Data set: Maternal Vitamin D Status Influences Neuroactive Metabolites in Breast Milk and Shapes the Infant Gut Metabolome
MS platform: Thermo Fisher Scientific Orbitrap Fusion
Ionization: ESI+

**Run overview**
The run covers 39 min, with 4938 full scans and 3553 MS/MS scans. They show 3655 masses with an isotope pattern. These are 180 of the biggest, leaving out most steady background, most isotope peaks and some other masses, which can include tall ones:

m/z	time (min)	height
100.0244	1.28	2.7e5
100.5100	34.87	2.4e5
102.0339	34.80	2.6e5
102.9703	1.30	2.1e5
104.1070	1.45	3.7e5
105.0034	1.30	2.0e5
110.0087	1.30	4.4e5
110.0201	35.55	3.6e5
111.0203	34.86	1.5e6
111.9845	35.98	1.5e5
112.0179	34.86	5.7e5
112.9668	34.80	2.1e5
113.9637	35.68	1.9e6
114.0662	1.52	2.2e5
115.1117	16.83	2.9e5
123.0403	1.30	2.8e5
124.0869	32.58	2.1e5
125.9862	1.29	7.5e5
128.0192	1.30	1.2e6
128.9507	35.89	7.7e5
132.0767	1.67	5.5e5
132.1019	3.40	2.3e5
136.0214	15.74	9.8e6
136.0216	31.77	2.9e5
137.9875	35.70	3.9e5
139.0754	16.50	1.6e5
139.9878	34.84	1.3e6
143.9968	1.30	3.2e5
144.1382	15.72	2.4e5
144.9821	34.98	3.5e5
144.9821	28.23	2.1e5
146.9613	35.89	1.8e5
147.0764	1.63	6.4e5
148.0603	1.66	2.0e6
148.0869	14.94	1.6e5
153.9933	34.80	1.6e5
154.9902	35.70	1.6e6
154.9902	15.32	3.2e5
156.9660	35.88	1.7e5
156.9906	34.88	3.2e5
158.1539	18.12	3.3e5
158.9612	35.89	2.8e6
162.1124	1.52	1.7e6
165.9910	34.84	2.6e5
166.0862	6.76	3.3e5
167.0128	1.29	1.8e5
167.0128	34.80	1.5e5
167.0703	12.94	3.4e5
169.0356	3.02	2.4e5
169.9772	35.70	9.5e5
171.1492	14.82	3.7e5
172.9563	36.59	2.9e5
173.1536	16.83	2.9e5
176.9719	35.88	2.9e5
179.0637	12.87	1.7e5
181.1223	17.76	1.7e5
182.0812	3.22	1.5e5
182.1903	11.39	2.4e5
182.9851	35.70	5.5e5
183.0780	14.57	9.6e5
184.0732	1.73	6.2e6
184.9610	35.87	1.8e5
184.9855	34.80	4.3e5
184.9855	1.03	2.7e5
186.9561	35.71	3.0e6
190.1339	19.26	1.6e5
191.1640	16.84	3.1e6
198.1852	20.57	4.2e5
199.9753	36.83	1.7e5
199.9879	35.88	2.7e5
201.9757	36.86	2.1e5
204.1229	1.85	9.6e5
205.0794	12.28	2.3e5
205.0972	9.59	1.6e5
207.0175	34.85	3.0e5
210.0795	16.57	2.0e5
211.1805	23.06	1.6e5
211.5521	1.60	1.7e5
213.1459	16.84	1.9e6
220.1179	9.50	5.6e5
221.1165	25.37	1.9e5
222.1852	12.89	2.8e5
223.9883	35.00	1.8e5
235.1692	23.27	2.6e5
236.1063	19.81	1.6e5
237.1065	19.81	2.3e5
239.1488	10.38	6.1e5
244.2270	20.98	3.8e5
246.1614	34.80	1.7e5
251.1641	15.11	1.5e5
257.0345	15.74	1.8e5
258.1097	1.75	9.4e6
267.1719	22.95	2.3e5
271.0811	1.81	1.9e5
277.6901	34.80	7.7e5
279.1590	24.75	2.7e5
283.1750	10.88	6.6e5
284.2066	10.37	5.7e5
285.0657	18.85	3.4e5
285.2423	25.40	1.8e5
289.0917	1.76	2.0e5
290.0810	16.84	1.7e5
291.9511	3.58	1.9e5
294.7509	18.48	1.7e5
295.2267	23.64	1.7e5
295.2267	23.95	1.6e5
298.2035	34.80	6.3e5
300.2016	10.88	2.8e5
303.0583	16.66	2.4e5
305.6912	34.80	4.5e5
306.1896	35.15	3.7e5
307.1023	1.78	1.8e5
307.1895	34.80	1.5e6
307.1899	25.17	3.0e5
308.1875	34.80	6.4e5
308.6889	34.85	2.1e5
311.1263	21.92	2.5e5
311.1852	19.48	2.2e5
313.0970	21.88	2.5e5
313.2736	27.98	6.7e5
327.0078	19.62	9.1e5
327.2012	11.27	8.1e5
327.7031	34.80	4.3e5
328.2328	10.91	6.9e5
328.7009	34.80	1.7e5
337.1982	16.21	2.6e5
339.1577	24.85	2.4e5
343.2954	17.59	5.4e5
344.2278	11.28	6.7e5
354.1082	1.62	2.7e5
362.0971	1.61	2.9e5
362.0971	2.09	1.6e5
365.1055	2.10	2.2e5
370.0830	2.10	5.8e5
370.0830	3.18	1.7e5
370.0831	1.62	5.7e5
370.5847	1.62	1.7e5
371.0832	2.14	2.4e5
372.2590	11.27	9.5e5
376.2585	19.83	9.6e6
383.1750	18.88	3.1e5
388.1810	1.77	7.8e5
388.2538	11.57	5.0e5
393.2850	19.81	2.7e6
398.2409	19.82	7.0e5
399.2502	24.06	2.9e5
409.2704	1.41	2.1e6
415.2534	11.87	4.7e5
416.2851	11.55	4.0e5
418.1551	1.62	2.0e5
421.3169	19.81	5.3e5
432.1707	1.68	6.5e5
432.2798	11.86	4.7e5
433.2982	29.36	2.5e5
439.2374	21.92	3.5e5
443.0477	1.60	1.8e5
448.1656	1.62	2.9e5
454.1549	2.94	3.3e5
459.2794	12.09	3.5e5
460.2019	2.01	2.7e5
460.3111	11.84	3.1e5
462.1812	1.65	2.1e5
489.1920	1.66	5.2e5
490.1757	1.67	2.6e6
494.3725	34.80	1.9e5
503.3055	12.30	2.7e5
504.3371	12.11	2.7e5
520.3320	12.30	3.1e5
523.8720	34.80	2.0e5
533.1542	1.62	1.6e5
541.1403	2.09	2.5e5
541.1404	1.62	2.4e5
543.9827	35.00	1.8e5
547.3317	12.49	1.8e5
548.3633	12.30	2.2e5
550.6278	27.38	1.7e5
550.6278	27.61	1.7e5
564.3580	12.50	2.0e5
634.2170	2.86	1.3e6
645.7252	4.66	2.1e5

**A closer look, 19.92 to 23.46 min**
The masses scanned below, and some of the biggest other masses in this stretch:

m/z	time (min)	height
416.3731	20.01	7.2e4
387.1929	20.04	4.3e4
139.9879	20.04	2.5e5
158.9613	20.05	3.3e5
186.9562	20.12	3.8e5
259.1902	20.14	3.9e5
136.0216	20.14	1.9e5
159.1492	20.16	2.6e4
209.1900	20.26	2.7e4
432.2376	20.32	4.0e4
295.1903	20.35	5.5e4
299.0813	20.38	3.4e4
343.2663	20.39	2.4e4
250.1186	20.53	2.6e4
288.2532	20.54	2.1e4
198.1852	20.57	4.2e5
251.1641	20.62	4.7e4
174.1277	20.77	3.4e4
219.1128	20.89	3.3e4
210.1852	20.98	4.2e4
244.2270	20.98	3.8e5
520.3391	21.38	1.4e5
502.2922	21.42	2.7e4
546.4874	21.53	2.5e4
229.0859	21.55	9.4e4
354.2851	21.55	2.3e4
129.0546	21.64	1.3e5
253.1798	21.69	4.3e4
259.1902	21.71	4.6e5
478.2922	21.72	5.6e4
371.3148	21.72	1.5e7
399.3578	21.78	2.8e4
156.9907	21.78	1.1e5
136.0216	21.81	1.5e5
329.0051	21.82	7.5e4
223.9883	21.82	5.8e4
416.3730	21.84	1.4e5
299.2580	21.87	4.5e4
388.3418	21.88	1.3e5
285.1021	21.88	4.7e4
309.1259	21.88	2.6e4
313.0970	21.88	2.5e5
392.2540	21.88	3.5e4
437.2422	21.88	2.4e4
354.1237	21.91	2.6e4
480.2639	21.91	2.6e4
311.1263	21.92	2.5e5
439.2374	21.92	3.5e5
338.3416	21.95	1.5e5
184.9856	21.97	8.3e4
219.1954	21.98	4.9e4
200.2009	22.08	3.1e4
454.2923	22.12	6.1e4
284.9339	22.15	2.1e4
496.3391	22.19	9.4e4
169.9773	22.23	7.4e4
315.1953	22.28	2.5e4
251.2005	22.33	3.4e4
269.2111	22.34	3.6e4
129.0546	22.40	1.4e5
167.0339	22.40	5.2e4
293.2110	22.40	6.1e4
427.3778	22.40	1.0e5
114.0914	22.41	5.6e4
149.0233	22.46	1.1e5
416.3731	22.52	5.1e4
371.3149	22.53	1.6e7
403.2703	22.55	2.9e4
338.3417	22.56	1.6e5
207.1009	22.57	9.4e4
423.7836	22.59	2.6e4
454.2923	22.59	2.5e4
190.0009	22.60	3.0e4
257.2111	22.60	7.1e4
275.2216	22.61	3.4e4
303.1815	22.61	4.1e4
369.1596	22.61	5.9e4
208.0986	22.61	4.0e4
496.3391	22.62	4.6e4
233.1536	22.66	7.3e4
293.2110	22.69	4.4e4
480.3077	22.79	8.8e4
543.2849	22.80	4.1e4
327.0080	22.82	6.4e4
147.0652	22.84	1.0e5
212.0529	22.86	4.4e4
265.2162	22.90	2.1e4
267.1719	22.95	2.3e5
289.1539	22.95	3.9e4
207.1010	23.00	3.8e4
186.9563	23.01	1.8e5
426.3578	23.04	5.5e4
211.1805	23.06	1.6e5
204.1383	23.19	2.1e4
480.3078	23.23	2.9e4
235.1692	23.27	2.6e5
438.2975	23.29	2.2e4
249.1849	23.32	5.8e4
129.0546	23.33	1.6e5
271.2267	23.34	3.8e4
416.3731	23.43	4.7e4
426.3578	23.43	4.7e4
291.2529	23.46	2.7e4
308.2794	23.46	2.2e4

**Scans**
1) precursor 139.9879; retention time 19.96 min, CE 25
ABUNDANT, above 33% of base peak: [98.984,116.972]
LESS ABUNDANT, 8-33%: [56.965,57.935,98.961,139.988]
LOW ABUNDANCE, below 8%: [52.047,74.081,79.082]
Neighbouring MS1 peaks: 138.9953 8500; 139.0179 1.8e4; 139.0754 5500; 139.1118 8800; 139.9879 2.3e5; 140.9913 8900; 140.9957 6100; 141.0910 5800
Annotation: Reads as inorganic or metal-containing ion. Confidence 0.80.

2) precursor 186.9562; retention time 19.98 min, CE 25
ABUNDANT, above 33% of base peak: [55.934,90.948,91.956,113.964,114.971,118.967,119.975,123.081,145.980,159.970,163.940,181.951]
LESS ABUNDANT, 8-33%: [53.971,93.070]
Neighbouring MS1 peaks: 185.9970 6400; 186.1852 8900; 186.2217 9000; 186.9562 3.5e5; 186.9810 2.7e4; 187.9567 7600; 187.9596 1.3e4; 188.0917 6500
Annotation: Reads as inorganic or metal-containing ion. Confidence 0.80.

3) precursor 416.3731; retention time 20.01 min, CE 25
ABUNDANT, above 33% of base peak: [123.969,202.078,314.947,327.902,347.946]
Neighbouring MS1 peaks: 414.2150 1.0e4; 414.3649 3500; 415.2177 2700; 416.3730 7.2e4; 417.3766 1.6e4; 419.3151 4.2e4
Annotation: Best ion formula, uncertain: C24H50NO4+. Some main peaks are unassigned, so the spectrum may be mixed.

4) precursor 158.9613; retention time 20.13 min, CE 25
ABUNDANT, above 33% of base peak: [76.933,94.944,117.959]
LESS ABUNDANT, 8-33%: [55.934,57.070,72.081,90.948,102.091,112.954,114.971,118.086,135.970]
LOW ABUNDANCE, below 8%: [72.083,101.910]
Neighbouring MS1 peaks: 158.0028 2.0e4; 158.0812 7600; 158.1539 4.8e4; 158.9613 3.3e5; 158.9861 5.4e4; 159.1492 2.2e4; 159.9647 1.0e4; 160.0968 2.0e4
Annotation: Reads as salt cluster ion. Confidence 0.80.

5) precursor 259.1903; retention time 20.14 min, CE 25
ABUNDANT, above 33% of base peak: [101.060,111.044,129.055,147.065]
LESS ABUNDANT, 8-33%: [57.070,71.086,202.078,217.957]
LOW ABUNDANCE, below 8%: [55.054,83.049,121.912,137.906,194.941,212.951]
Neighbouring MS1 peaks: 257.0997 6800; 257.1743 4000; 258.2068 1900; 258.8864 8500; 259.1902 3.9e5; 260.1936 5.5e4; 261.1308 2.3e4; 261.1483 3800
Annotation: Likely Mono(2-ethylhexyl) adipate, CCCCC(CC)COC(=O)CCCCC(=O)O or a close isomer (C14H26O4, [M+H]+). Confidence 0.82. Class: Fatty Acyls.
Peak assignments:
  55.054 C4H7+
  57.070 C4H9+
  71.086 C5H11+
  83.049 C5H7O+
  101.060 C5H9O2+
  111.044 C6H7O2+
  129.055 C6H9O3+
  147.065 C6H11O4+
Structure candidates for C14H26O4 [M+H]+, most likely first:
  0.20 Mono(2-ethylhexyl) adipate, CCCCC(CC)COC(=O)CCCCC(=O)O
  0.04 Diisobutyl adipate, CC(C)COC(=O)CCCCC(=O)OCC(C)C
  0.76 none of these

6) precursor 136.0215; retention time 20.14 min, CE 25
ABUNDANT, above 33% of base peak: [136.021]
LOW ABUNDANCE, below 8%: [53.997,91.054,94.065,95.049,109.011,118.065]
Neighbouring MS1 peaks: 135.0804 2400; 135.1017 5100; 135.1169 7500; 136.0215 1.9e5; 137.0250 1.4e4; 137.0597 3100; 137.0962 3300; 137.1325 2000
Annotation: Ion formula C7H6NS+; adduct and structure open.

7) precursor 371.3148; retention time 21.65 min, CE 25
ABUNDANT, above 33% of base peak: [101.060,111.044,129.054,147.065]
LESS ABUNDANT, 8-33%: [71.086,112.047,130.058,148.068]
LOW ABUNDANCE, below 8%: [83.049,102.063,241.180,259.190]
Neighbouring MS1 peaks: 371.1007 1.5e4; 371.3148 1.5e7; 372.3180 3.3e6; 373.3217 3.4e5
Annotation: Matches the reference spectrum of Di(2-ethylhexyl) adipate. Formula C22H42O4, ion [M+H]+, structure CCCCC(CC)COC(=O)CCCCC(=O)OCC(CC)CCCC. Belongs to Lipids and lipid-like molecules > Fatty Acyls.
Peak assignments:
  71.086 C5H11+
  83.049 C5H7O+
  101.060 C5H9O2+
  111.044 C6H7O2+
  129.054 C6H9O3+
  147.065 C6H11O4+
  241.180 C14H25O3+
  259.190 C14H27O4+

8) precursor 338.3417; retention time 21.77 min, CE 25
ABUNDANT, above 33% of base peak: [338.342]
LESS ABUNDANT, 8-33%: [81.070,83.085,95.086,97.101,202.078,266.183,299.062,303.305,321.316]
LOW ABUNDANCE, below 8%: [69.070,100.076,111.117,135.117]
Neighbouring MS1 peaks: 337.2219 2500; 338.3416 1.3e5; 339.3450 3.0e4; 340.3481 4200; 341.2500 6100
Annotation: A weak lead: FA 22:1 amide, C22H43NO, [M+H]+. Confidence 0.64.
Peak assignments:
  69.070 C5H9+
  81.070 C6H9+
  83.085 C6H11+
  95.086 C7H11+
  97.101 C7H13+
  100.076 C5H10NO+
  111.117 C8H15+
  135.117 C10H15+
  303.305 C22H39+
  321.316 C22H41O+
  338.342 precursor

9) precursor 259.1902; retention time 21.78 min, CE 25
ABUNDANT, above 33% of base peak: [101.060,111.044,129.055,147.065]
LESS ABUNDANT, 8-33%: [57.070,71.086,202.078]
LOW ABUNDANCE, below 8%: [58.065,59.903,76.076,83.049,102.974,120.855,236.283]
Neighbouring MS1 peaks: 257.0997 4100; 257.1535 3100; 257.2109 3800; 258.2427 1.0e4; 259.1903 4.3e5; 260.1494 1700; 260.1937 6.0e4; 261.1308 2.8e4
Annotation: Ion formula C14H27O4+; adduct and structure open. Confidence 1.00. Class: Fatty Acyls.
Peak assignments:
  57.070 C4H9+
  71.086 C5H11+
  83.049 C5H7O+
  101.060 C5H9O2+
  111.044 C6H7O2+
  129.055 C6H9O3+
  147.065 C6H11O4+

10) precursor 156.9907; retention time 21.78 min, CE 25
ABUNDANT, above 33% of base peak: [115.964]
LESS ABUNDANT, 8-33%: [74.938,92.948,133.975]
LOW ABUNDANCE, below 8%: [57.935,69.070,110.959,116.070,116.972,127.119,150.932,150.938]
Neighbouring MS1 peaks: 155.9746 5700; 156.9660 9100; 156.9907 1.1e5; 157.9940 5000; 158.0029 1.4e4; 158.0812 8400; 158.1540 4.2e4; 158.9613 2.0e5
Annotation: Reads as inorganic or metal-containing ion. Confidence 0.80.

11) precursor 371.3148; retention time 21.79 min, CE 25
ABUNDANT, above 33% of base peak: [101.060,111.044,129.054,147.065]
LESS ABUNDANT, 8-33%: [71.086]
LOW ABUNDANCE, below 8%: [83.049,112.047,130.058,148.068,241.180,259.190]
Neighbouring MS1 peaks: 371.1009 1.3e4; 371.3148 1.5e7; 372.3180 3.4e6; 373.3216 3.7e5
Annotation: Neutral formula C22H42O4 ([M+H]+); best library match Di(2-ethylhexyl) adipate, SMILES CCCCC(CC)COC(=O)CCCCC(=O)OCC(CC)CCCC.
Peak assignments:
  71.086 C5H11+
  83.049 C5H7O+
  101.060 C5H9O2+
  111.044 C6H7O2+
  129.054 C6H9O3+
  147.065 C6H11O4+
  241.180 C14H25O3+
  259.190 C14H27O4+

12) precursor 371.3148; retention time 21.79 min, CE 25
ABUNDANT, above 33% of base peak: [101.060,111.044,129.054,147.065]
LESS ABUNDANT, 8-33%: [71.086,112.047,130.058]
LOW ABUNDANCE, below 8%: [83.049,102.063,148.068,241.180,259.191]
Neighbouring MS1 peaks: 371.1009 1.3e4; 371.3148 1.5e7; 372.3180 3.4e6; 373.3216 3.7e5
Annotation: C22H42O4, seen as [M+H]+. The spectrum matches Di(2-ethylhexyl) adipate, CCCCC(CC)COC(=O)CCCCC(=O)OCC(CC)CCCC (MSI level 2). Stereochemistry is not determined.
Peak assignments:
  71.086 C5H11+
  83.049 C5H7O+
  101.060 C5H9O2+
  111.044 C6H7O2+
  129.054 C6H9O3+
  147.065 C6H11O4+
  241.180 C14H25O3+
  259.191 C14H27O4+

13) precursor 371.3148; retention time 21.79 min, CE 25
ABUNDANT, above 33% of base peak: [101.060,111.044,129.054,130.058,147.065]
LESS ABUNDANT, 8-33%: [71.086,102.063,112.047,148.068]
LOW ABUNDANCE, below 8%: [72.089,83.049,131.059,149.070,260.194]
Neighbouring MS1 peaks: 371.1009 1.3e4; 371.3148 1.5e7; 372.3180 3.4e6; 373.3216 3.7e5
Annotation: Tentative: Di(2-ethylhexyl) adipate (C22H42O4, [M+H]+), C(CCCC(=O)OCC(CC)CCCC)C(=O)OCC(CC)CCCC, or a close isomer. Compound class: Fatty Acyls.
Peak assignments:
  71.086 C5H11+
  83.049 C5H7O+
  101.060 C5H9O2+
  111.044 C6H7O2+
  129.054 C6H9O3+
  147.065 C6H11O4+

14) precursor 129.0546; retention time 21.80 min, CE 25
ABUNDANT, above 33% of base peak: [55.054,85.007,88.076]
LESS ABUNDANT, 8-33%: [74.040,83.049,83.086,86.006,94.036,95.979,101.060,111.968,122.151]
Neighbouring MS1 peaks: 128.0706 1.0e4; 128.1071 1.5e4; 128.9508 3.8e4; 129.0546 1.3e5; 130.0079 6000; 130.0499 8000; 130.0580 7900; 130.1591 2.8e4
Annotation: Ion formula C6H9O3+; adduct and structure open. Possibly formed in the source. Some main peaks are unassigned, so the spectrum may be mixed.

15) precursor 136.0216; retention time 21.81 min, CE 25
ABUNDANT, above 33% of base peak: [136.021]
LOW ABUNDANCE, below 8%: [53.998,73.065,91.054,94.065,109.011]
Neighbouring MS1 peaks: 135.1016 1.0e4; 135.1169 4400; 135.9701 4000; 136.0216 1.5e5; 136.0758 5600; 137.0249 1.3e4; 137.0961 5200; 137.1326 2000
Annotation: Ion formula C7H6NS+; adduct and structure open. Confidence 0.97.
Peak assignments:
  109.011 C6H5S+
  136.021 precursor

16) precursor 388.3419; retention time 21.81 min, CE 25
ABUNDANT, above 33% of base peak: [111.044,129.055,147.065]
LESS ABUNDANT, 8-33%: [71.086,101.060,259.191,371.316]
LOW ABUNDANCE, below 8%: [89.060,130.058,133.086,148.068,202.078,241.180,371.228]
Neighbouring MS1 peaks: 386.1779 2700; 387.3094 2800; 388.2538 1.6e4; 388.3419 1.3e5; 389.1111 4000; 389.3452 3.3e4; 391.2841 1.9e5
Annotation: Di(2-ethylhexyl) adipate, CCCCC(CC)COC(=O)CCCCC(=O)OCC(CC)CCCC or a close isomer (C22H42O4, [M+NH4]+). Confidence 0.93. Class: Fatty Acyls.
Peak assignments:
  71.086 C5H11+
  101.060 C5H9O2+
  111.044 C6H7O2+
  129.055 C6H9O3+
  147.065 C6H11O4+
  259.191 C14H27O4+
  371.316 C22H43O4+
Structure candidates for C22H42O4 [M+NH4]+, most likely first:
  0.45 Di(2-ethylhexyl) adipate, CCCCC(CC)COC(=O)CCCCC(=O)OCC(CC)CCCC
  0.55 none of these

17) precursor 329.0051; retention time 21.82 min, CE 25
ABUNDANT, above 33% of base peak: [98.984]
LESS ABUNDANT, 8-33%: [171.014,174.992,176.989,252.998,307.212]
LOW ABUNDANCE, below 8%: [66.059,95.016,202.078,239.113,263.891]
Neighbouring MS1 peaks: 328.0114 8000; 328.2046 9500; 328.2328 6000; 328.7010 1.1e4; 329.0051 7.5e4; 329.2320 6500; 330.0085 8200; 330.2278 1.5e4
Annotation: Best ion formula, uncertain: C9H19Cl3O4P+. What was isolated is the M+2 isotope of that ion. Confidence 0.86.

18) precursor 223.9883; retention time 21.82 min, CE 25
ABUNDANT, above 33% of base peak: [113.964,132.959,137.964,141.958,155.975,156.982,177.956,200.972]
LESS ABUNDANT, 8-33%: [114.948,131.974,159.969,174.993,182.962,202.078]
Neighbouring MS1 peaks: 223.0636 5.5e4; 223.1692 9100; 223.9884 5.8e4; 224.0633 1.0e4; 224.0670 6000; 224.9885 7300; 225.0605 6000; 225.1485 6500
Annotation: Reads as inorganic or metal-containing ion. Confidence 0.80.

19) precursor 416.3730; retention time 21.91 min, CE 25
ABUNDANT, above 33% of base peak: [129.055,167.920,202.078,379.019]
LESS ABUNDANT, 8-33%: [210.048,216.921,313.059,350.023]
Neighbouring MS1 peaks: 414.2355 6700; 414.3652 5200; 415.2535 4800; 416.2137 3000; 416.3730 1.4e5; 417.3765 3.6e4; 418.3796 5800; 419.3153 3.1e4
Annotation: Likely formula C24H46O4 ([M+NH4]+, ion C24H50NO4+).

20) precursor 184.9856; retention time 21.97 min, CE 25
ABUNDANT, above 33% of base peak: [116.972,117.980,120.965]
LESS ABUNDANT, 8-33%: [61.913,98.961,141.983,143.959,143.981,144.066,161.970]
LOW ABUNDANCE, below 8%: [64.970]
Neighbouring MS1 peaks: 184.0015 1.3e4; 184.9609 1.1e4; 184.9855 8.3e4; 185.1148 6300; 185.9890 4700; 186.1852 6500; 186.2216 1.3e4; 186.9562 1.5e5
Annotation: Reads as inorganic or metal-containing ion. Confidence 0.65.

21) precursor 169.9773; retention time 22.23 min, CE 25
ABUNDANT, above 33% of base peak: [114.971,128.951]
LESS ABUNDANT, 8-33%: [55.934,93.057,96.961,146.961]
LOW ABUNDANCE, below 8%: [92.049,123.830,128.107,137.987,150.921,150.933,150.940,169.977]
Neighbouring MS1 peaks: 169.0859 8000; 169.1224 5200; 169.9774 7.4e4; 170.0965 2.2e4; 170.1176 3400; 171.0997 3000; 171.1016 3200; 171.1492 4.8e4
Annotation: Reads as inorganic or metal-containing ion. Confidence 0.80.

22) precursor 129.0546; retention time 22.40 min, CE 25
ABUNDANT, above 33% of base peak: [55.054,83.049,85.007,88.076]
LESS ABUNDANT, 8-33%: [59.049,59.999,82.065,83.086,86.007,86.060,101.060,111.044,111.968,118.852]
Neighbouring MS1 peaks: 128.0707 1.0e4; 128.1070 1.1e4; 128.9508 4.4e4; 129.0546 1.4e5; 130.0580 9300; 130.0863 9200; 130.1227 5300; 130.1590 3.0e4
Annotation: Ion formula C6H9O3+; adduct and structure open. Possibly formed in the source. Some main peaks are unassigned, so the spectrum may be mixed.

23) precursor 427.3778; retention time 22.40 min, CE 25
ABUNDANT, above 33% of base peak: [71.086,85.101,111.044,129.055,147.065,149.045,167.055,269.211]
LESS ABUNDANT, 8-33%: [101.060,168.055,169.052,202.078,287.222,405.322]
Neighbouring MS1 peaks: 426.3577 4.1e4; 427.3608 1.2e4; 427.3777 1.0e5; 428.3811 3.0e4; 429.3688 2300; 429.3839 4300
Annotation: Likely formula C26H50O4 ([M+H]+, ion C26H51O4+). Confidence 0.99. Class: Fatty Acyls.
Peak assignments:
  71.086 C5H11+
  85.101 C6H13+
  101.060 C5H9O2+
  111.044 C6H7O2+
  129.055 C6H9O3+
  147.065 C6H11O4+
  269.211 C16H29O3+
  287.222 C16H31O4+
Structure candidates for C26H50O4 [M+H]+, most likely first:
  0.21 bis(8-methylnonyl) hexanedioate, CC(C)CCCCCCCOC(=O)CCCCC(=O)OCCCCCCCC(C)C
  0.05 didecyl hexanedioate, CCCCCCCCCCOC(=O)CCCCC(=O)OCCCCCCCCCC
  0.04 CC(C)CCCC(C)CCOC(=O)CCCCC(=O)OCCC(C)CCCC(C)C (in silico)
  0.04 bis(5-methyl-2-propan-2-ylhexyl) hexanedioate, CC(C)CCC(COC(=O)CCCCC(=O)OCC(CCC(C)C)C(C)C)C(C)C
  0.04 bis(2-ethyloctyl) hexanedioate, CCCCCCC(CC)COC(=O)CCCCC(=O)OCC(CC)CCCCCC
  0.62 none of these

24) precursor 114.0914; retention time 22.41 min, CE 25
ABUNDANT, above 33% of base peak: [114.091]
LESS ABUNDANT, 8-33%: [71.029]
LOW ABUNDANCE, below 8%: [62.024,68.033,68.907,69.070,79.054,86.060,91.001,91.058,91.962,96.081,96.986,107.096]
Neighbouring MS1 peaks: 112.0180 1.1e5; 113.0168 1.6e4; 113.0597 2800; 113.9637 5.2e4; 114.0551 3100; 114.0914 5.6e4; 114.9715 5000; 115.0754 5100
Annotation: Likely formula C6H11NO ([M+H]+, ion C6H12NO+). The spectrum may be mixed.

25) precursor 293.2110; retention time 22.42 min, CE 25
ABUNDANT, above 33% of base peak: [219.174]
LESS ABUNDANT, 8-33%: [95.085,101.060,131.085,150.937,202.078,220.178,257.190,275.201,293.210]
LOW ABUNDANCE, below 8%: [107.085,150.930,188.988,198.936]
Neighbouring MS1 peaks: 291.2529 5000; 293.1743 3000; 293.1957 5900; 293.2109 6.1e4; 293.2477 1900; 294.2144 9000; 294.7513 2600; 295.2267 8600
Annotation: Best ion formula, uncertain: C18H29O3+. Confidence 0.81.
Peak assignments:
  95.085 C7H11+
  101.060 C5H9O2+
  107.085 C8H11+
  131.085 C10H11+
  219.174 C15H23O+
  257.190 C18H25O+
  275.201 C18H27O2+
  293.210 precursor

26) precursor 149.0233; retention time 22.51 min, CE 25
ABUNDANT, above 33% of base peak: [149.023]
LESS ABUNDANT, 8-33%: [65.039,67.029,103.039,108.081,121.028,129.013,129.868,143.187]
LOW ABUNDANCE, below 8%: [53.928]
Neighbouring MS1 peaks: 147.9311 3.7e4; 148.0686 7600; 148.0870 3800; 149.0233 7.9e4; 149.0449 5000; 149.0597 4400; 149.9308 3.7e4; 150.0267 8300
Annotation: Ion formula C8H5O3+; adduct and structure open. Possibly formed in the source.

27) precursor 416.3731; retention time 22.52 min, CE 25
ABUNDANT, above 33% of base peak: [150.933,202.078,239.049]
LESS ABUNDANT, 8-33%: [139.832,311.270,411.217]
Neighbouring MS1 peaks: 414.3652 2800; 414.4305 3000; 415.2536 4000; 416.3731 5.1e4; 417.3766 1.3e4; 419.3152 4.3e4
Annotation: Best ion formula, uncertain: C24H50NO4+. Some main peaks are unassigned, so the spectrum may be mixed.

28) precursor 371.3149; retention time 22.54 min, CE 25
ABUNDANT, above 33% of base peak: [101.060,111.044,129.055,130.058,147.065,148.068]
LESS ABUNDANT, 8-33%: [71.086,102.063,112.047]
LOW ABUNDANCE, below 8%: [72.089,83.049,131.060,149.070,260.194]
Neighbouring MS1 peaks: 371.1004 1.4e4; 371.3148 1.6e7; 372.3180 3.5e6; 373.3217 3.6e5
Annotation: [M+H]+ of C22H42O4; best candidate, uncertain: Di(2-ethylhexyl) adipate, CCCCC(CC)COC(=O)CCCCC(=O)OCC(CC)CCCC. Confidence 0.69.
Peak assignments:
  71.086 C5H11+
  83.049 C5H7O+
  101.060 C5H9O2+
  111.044 C6H7O2+
  129.055 C6H9O3+
  147.065 C6H11O4+
Structure candidates for C22H42O4 [M+H]+, most likely first:
  0.69 Di(2-ethylhexyl) adipate, CCCCC(CC)COC(=O)CCCCC(=O)OCC(CC)CCCC
  0.31 none of these

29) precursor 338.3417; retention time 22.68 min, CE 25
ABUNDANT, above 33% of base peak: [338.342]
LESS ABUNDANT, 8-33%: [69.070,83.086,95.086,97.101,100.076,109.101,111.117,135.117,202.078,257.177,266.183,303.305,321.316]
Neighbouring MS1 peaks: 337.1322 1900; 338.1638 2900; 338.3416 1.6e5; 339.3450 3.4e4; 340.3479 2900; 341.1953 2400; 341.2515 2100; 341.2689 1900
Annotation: A weak lead: FA 22:1 amide, C22H43NO, [M+H]+. Confidence 0.56.
Peak assignments:
  69.070 C5H9+
  83.086 C6H11+
  95.086 C7H11+
  97.101 C7H13+
  100.076 C5H10NO+
  109.101 C8H13+
  111.117 C8H15+
  135.117 C10H15+
  303.305 C22H39+
  321.316 C22H41O+
  338.342 precursor

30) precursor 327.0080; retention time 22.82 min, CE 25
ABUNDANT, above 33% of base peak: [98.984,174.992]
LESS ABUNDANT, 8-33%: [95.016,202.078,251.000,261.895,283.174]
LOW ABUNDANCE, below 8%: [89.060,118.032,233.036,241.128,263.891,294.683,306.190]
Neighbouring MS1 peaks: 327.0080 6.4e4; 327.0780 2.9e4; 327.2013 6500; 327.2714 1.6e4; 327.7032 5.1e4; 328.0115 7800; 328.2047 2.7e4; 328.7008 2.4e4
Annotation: Likely formula C9H18Cl3O4P ([M+H]+, ion C9H19Cl3O4P+). Confidence 0.78. Class: Organic phosphoric acids and derivatives. This scan alone may not settle the call. The spectrum may be mixed.

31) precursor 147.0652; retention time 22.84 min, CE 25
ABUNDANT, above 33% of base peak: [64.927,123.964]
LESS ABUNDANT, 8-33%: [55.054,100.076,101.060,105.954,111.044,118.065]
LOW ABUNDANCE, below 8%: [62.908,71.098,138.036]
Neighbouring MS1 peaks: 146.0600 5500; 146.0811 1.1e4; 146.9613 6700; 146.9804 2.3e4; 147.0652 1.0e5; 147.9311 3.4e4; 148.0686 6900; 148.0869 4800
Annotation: Ion formula C6H11O4+; adduct and structure open. Some main peaks are unassigned, so the spectrum may be mixed.

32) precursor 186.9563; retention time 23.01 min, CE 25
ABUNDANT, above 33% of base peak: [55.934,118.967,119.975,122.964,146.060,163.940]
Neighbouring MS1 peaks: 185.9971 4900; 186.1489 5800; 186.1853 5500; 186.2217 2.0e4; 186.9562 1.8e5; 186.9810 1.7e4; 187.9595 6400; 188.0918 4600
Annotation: Reads as inorganic or metal-containing ion. Confidence 0.65.

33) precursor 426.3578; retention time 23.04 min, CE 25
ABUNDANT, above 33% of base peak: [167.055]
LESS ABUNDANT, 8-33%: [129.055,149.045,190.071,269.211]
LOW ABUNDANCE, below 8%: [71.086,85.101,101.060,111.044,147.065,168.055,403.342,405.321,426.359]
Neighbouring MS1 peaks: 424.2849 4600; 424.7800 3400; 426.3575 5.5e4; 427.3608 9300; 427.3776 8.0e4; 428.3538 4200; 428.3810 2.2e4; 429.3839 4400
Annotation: Reads as siloxane background ion. Confidence 0.95.

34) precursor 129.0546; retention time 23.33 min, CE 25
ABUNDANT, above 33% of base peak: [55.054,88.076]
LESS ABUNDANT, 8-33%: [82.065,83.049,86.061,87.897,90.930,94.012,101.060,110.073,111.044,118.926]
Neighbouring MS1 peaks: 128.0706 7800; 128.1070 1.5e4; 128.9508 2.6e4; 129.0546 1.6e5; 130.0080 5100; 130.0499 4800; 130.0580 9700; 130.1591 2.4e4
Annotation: Ion formula C6H9O3+; adduct and structure open. Possibly formed in the source. Some main peaks are unassigned, so the spectrum may be mixed.

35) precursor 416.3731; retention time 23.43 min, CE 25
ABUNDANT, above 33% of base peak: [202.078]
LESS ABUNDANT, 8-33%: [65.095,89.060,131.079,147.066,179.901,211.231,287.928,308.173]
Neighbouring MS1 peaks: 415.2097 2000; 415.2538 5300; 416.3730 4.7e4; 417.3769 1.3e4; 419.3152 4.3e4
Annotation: Best ion formula, uncertain: C24H50NO4+.

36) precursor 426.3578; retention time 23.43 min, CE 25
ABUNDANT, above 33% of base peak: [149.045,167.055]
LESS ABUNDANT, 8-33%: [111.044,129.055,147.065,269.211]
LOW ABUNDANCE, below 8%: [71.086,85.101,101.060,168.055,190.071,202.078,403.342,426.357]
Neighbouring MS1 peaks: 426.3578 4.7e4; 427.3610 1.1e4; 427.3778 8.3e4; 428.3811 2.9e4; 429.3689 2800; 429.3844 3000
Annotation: Reads as siloxane background ion. Confidence 0.95.

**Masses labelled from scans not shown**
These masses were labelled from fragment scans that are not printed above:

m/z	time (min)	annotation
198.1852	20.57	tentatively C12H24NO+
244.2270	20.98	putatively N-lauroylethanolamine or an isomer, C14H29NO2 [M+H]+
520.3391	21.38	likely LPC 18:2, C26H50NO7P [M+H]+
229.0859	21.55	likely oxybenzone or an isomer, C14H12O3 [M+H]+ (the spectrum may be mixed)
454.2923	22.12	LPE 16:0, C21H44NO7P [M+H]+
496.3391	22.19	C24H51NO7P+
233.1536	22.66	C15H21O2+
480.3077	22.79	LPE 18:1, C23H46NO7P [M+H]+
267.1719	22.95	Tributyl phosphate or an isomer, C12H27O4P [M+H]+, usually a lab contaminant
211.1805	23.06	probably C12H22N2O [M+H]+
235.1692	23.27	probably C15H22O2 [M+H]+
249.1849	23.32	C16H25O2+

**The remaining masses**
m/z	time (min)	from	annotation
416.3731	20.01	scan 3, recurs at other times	tentatively C24H50NO4+ (the spectrum may be mixed) (perhaps background, or a peak's tail)
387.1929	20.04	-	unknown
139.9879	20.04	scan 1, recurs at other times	probably an inorganic or metal-containing ion (perhaps background, or a peak's tail)
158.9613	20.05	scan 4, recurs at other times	probably a salt cluster ion (perhaps background, or a peak's tail)
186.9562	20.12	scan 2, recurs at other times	probably an inorganic or metal-containing ion (perhaps background, or a peak's tail)
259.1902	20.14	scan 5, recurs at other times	likely Mono(2-ethylhexyl) adipate or an isomer, C14H26O4 [M+H]+, usually a lab contaminant (perhaps background, or a peak's tail)
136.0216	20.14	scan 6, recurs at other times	probably C7H6NS+ (perhaps background, or a peak's tail)
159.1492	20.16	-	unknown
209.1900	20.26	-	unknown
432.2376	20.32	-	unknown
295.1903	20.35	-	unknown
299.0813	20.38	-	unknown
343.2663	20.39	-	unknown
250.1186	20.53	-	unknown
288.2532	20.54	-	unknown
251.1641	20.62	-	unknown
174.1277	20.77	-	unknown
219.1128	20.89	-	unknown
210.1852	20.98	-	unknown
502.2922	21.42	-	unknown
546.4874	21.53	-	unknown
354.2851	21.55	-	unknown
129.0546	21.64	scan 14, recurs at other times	probably C6H9O3+ (the spectrum may be mixed) (perhaps background, or a peak's tail)
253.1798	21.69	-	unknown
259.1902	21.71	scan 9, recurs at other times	C14H27O4+ (perhaps background, or a peak's tail)
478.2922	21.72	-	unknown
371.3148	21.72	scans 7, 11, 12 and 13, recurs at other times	putatively Di(2-ethylhexyl) adipate, C22H42O4 [M+H]+, usually a lab contaminant (perhaps background, or a peak's tail)
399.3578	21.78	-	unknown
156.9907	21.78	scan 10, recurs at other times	probably an inorganic or metal-containing ion (perhaps background, or a peak's tail)
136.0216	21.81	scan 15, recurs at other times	C7H6NS+ (perhaps background, or a peak's tail)
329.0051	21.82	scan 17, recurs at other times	perhaps an isotope peak of C9H19Cl3O4P+ (perhaps background, or a peak's tail)
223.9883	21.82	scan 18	probably an inorganic or metal-containing ion
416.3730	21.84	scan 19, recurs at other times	probably C24H46O4 [M+NH4]+ (perhaps background, or a peak's tail)
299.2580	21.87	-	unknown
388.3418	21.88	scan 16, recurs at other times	Di(2-ethylhexyl) adipate or an isomer, C22H42O4 [M+NH4]+, usually a lab contaminant (perhaps background, or a peak's tail)
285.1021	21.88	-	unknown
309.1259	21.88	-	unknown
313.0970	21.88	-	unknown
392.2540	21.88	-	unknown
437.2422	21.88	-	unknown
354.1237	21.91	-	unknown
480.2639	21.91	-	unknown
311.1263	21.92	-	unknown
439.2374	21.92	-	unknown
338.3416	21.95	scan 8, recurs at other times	tentatively FA 22:1 amide, C22H43NO [M+H]+, usually a lab contaminant (perhaps background, or a peak's tail)
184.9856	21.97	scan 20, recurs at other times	probably an inorganic or metal-containing ion (perhaps background, or a peak's tail)
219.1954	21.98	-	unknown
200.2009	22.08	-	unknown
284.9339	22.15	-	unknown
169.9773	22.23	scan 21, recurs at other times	probably an inorganic or metal-containing ion (perhaps background, or a peak's tail)
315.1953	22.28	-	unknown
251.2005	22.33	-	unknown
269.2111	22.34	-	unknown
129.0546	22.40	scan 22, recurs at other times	probably C6H9O3+ (the spectrum may be mixed) (perhaps background, or a peak's tail)
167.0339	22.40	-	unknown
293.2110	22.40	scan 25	tentatively C18H29O3+
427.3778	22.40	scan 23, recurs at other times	probably C26H50O4 [M+H]+ (perhaps background, or a peak's tail)
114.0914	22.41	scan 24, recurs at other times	probably C6H11NO [M+H]+ (the spectrum may be mixed) (perhaps background, or a peak's tail)
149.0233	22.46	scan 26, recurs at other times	probably C8H5O3+ (perhaps background, or a peak's tail)
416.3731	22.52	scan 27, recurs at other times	tentatively C24H50NO4+ (the spectrum may be mixed) (perhaps background, or a peak's tail)
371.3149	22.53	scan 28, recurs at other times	tentatively Di(2-ethylhexyl) adipate, C22H42O4 [M+H]+, usually a lab contaminant (perhaps background, or a peak's tail)
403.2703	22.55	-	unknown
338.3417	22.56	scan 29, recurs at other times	tentatively FA 22:1 amide, C22H43NO [M+H]+, usually a lab contaminant (perhaps background, or a peak's tail)
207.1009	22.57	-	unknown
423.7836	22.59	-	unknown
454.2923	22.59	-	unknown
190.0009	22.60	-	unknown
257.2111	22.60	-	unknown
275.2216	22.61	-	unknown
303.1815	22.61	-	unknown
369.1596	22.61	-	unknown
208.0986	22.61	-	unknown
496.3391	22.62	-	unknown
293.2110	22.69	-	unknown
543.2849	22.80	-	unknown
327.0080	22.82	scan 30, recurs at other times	probably C9H18Cl3O4P [M+H]+ (the spectrum may be mixed) (perhaps background, or a peak's tail)
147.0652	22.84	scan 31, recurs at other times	probably C6H11O4+ (the spectrum may be mixed) (perhaps background, or a peak's tail)
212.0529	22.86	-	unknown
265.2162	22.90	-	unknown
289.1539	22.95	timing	probably [M+Na]+ of the molecule that gives 267.1719 (Tributyl phosphate or an isomer), usually a lab contaminant
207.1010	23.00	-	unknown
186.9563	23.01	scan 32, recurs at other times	probably an inorganic or metal-containing ion (perhaps background, or a peak's tail)
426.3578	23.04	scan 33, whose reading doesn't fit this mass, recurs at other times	unknown (perhaps background, or a peak's tail)
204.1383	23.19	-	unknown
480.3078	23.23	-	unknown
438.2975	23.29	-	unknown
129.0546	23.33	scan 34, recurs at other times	probably C6H9O3+ (the spectrum may be mixed) (perhaps background, or a peak's tail)
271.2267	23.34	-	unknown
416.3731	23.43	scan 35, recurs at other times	tentatively C24H50NO4+ (perhaps background, or a peak's tail)
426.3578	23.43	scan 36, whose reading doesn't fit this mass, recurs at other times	unknown (perhaps background, or a peak's tail)
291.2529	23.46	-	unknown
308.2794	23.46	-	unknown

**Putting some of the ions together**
- At 22.95 min, 2 masses probably come from one molecule, Tributyl phosphate or an isomer (C12H27O4P), usually a lab contaminant: 267.1719 [M+H]+ and 289.1539 [M+Na]+.